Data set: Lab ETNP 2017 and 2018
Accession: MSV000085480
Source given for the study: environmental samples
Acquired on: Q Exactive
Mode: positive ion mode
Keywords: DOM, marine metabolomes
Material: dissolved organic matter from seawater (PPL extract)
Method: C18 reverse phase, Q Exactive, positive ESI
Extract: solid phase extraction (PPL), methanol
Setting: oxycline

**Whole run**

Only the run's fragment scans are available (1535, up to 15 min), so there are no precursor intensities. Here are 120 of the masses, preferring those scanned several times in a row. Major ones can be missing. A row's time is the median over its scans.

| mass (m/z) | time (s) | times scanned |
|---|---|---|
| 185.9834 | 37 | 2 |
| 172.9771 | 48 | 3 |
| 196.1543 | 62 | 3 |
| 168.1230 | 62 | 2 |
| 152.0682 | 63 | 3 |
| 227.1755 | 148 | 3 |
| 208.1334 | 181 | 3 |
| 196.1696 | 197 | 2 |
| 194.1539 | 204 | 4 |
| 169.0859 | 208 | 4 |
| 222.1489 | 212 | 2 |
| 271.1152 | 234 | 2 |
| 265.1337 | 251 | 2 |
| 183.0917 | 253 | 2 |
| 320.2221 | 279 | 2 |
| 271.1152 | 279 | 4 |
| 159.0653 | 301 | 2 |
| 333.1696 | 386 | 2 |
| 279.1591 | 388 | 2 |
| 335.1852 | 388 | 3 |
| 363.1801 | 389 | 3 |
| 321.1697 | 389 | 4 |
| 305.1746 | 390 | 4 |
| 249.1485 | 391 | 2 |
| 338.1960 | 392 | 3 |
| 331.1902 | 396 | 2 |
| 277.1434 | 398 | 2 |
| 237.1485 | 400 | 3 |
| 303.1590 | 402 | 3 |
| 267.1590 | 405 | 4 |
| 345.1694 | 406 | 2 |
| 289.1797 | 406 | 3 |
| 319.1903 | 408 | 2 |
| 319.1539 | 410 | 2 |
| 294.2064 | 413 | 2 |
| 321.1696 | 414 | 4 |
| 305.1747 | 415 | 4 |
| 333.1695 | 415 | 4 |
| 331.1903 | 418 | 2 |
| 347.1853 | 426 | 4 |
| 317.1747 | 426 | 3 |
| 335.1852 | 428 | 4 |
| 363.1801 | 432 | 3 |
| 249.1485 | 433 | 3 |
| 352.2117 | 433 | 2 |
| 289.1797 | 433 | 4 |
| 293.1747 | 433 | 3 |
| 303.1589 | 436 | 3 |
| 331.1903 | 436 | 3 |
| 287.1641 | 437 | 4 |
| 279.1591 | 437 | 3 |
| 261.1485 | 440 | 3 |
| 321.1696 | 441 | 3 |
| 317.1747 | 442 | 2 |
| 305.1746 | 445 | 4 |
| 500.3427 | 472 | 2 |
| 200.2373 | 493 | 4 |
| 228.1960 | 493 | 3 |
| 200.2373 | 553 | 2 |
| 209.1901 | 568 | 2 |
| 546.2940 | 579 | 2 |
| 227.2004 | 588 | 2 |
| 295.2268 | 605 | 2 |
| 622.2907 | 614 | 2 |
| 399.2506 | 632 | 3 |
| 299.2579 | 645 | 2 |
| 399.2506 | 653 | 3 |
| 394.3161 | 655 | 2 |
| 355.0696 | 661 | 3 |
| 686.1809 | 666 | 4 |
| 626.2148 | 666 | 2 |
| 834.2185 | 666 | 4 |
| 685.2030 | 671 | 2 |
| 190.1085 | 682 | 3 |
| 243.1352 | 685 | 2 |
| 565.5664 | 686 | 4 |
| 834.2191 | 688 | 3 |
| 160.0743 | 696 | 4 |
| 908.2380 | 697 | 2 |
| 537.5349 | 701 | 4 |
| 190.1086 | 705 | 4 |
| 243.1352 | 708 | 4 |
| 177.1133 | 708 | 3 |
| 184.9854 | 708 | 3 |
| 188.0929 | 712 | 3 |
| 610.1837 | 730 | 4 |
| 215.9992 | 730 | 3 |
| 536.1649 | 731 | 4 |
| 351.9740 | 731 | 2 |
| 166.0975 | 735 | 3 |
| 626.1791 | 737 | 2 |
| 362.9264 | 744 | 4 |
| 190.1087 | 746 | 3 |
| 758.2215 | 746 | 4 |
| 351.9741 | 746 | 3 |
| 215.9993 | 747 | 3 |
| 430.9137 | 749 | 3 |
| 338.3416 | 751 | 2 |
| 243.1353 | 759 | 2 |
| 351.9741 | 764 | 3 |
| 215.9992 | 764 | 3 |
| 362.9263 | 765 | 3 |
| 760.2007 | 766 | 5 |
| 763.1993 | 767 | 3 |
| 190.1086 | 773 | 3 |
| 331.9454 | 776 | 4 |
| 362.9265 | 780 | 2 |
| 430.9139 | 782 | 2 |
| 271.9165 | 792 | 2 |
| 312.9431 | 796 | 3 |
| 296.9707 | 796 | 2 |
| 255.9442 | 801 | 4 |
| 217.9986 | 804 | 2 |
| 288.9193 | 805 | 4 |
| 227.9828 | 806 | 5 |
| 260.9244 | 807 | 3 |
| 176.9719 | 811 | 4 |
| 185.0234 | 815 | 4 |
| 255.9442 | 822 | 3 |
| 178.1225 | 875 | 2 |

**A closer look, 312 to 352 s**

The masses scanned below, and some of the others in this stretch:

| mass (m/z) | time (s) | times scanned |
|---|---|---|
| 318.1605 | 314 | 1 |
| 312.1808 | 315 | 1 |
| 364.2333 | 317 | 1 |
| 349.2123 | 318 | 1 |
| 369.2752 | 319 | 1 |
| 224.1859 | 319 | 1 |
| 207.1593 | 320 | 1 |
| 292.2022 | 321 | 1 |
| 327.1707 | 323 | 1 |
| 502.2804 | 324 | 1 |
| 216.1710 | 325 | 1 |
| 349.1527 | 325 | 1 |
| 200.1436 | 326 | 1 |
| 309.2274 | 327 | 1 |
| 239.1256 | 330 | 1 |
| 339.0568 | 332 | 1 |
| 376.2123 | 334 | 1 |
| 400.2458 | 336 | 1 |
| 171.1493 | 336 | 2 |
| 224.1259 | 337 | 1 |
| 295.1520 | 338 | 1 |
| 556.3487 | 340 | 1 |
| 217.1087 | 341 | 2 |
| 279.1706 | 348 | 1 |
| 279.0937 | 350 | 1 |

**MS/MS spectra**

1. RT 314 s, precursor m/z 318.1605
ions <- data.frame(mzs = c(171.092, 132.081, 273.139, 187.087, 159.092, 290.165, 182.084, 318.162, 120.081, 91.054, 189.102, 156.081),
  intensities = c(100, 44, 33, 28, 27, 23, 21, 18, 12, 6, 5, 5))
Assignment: Losses from the precursor: CO to 290.165, CH3NO to 273.139. Assigned product ions: 171.092 C11H11N2+, 132.081 C9H10N+. Ion formula probably C20H20N3O+. Confidence 0.86.

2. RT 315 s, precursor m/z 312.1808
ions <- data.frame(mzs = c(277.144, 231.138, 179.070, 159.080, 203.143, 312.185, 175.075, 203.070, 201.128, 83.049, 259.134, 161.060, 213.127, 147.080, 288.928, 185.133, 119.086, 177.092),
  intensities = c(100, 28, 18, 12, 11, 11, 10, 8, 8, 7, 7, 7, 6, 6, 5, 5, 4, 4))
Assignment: Assigned product ions: 277.144 C16H21O4+, 231.138 C15H19O2+, 179.070 C10H11O3+, 159.080 C11H11O+. Ion C16H26NO5+, likely [M+NH4]+ of C16H22O5; structure open. Confidence 0.97.

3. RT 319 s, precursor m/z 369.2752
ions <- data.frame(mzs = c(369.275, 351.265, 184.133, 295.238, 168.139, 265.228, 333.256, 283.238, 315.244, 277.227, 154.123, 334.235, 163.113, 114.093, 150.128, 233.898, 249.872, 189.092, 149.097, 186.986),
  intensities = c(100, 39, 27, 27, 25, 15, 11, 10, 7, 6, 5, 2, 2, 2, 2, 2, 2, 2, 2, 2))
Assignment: Losses from the precursor: H2O to 351.265, 3 H2O to 315.244. Assigned product ions: 351.265 C20H35N2O3+, 295.238 C17H31N2O2+, 283.238 C16H31N2O2+, 265.228 C16H29N2O+, 184.133 C10H18NO2+, 168.139 C10H18NO+. Ion formula probably C20H37N2O4+. Confidence 0.84.

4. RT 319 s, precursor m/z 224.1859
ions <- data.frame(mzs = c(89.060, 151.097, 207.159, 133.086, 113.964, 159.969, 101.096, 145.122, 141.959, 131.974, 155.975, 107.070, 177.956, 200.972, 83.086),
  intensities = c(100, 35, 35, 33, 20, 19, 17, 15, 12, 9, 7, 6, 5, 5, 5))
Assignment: C10H22O4, seen as [M+NH4]+; assigned to Triethylene glycol monobutyl ether, CCCCOCCOCCOCCO. Confidence 0.99. Likely class: Organooxygen compounds.
Chance of each structure for C10H22O4 [M+NH4]+: Triethylene glycol monobutyl ether, CCCCOCCOCCOCCO, p=0.99 | other, p=0.01

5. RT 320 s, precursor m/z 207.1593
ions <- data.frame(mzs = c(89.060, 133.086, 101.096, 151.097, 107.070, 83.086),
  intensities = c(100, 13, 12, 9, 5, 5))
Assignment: Comes out with scan 4, and together they fit one molecule, C10H22O4, as [M+NH4]+ there and [M+H]+ here. That would make the ion C10H23O4+.

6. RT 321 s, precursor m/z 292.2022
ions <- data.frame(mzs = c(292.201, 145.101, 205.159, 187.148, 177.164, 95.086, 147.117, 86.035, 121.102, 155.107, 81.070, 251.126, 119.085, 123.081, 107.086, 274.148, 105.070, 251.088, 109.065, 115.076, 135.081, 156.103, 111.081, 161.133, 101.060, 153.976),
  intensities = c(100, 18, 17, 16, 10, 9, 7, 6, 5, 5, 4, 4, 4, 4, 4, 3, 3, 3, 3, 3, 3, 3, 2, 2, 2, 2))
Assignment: Ion formula C16H26N3O2+; adduct and structure open. This scan alone may not settle the call. Confidence 0.96.

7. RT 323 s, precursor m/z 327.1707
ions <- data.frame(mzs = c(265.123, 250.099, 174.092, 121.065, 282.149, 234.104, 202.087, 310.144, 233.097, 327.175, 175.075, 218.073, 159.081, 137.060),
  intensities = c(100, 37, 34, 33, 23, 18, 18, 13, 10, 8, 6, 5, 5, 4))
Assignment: Peaks explained: 265.123 C18H17O2+, 174.092 C11H12NO+, 121.065 C8H9O+. Ion formula C19H23N2O3+; adduct and structure open. Confidence 0.91.

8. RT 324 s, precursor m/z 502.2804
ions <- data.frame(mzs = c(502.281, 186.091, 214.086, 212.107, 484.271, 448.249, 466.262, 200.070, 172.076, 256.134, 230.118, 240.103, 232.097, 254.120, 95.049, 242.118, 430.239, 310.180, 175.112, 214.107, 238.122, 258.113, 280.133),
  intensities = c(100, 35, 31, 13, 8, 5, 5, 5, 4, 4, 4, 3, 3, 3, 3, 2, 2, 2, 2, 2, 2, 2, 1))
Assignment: Assigned product ions: 484.271 C28H38NO6+, 448.249 C28H34NO4+, 214.086 C13H12NO2+, 212.107 C14H14NO+, 200.070 C12H10NO2+, 186.091 C12H12NO+. Ion formula probably C28H40NO7+. Confidence 0.71.

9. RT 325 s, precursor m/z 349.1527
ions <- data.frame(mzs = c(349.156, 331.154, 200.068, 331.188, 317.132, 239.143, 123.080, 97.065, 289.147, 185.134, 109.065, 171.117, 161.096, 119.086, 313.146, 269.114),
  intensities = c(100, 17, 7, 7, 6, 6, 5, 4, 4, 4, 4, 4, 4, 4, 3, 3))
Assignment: Fragments with one fitting formula: 171.117 C13H15+, 123.080 C8H11O+, 119.086 C9H11+, 109.065 C7H9O+, 97.065 C6H9O+.

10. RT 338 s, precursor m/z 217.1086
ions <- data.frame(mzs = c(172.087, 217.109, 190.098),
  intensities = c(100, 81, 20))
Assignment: Assigned product ions: 190.098 C10H12N3O+, 172.087 C10H10N3+. Ion C11H13N4O+, likely [M+H]+ of C11H12N4O; structure open. Confidence 0.95.

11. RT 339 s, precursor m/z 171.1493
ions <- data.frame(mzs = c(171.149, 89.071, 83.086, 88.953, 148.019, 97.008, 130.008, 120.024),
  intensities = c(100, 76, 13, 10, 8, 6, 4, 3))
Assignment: Fragments: 89.071 C3H9N2O+, 83.086 C6H11+. Ion C9H19N2O+, likely [M+H]+ of C9H18N2O; structure open. Confidence 0.92.
Chance of each structure for C9H18N2O [M+H]+: 2-amino-N-cyclohexylpropanamide, CC(N)C(=O)NC1CCCCC1, p=0.08 | 2-(methylamino)-N-(1-methylcyclopentyl)acetamide, CNCC(=O)NC1(C)CCCC1, p=0.04 | 1-Cyclohexyl-3-ethylurea, CCNC(=O)NC1CCCCC1, p=0.04 | other, p=0.84

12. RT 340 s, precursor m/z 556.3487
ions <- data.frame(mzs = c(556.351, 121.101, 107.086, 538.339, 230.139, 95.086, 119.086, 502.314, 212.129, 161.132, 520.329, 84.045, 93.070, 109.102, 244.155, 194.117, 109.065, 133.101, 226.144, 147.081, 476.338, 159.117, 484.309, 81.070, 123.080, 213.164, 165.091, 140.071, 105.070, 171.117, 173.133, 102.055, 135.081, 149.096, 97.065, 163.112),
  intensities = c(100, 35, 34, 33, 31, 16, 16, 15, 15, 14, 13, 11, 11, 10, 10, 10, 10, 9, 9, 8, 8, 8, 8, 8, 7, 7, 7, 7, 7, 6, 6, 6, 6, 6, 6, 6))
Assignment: Peaks explained: 121.101 C9H13+, 107.086 C8H11+. Ion formula C29H50NO9+; adduct and structure open. Confidence 0.97.

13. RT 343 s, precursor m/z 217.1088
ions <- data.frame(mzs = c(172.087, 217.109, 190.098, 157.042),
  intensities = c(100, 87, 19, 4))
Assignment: Peaks explained: 190.098 C10H12N3O+, 172.087 C10H10N3+. Ion C11H13N4O+, likely [M+H]+ of C11H12N4O; structure open. Confidence 0.94.

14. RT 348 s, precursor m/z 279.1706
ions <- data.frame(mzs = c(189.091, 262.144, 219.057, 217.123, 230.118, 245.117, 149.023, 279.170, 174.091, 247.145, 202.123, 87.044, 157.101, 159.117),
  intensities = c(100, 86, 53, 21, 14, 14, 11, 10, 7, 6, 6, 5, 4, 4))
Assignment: Losses from the precursor: NH3 to 262.144. Ion formula probably C15H23N2O3+. This ion alone may not settle the call. Confidence 0.63.

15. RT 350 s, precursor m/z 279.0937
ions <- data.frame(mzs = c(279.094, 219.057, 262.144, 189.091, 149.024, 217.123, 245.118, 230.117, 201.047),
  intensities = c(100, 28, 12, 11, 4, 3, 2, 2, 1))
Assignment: Ion formula probably C18H16OP+. This scan alone may not settle the call.

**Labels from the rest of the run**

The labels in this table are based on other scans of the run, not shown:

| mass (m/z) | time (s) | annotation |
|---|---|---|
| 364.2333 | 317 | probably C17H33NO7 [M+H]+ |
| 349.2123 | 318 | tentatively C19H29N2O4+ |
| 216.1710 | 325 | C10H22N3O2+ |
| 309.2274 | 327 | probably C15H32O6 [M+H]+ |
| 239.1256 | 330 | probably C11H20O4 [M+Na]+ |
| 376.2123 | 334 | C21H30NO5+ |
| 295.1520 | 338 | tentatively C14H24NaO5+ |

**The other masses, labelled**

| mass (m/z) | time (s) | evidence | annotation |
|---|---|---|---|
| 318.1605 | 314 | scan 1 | tentatively C20H20N3O+ |
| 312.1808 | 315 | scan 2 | probably C16H22O5 [M+NH4]+ |
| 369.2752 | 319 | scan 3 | tentatively C20H37N2O4+ |
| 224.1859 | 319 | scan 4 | Triethylene glycol monobutyl ether, C10H22O4 [M+NH4]+, usually a lab contaminant |
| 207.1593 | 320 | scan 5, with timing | probably [M+H]+ of the molecule that gives 224.1859 (Triethylene glycol monobutyl ether), usually a lab contaminant |
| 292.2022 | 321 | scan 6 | probably C16H26N3O2+ |
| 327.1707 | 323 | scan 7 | C19H23N2O3+ |
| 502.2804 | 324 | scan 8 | tentatively C28H40NO7+ |
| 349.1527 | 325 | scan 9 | not assigned |
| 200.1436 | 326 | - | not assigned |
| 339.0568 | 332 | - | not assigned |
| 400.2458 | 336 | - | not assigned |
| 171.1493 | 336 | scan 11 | probably C9H18N2O [M+H]+ |
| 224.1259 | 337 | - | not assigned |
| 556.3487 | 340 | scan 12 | C29H50NO9+ |
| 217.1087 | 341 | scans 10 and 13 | probably C11H12N4O [M+H]+ |
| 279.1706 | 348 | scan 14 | tentatively C15H23N2O3+ |
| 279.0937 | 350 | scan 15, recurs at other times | tentatively C18H16OP+ (perhaps background, or a peak's tail) |

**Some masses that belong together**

- At 319 s, 2 masses probably come from one molecule, Triethylene glycol monobutyl ether (C10H22O4), usually a lab contaminant: 224.1859 [M+NH4]+ and 207.1593 [M+H]+.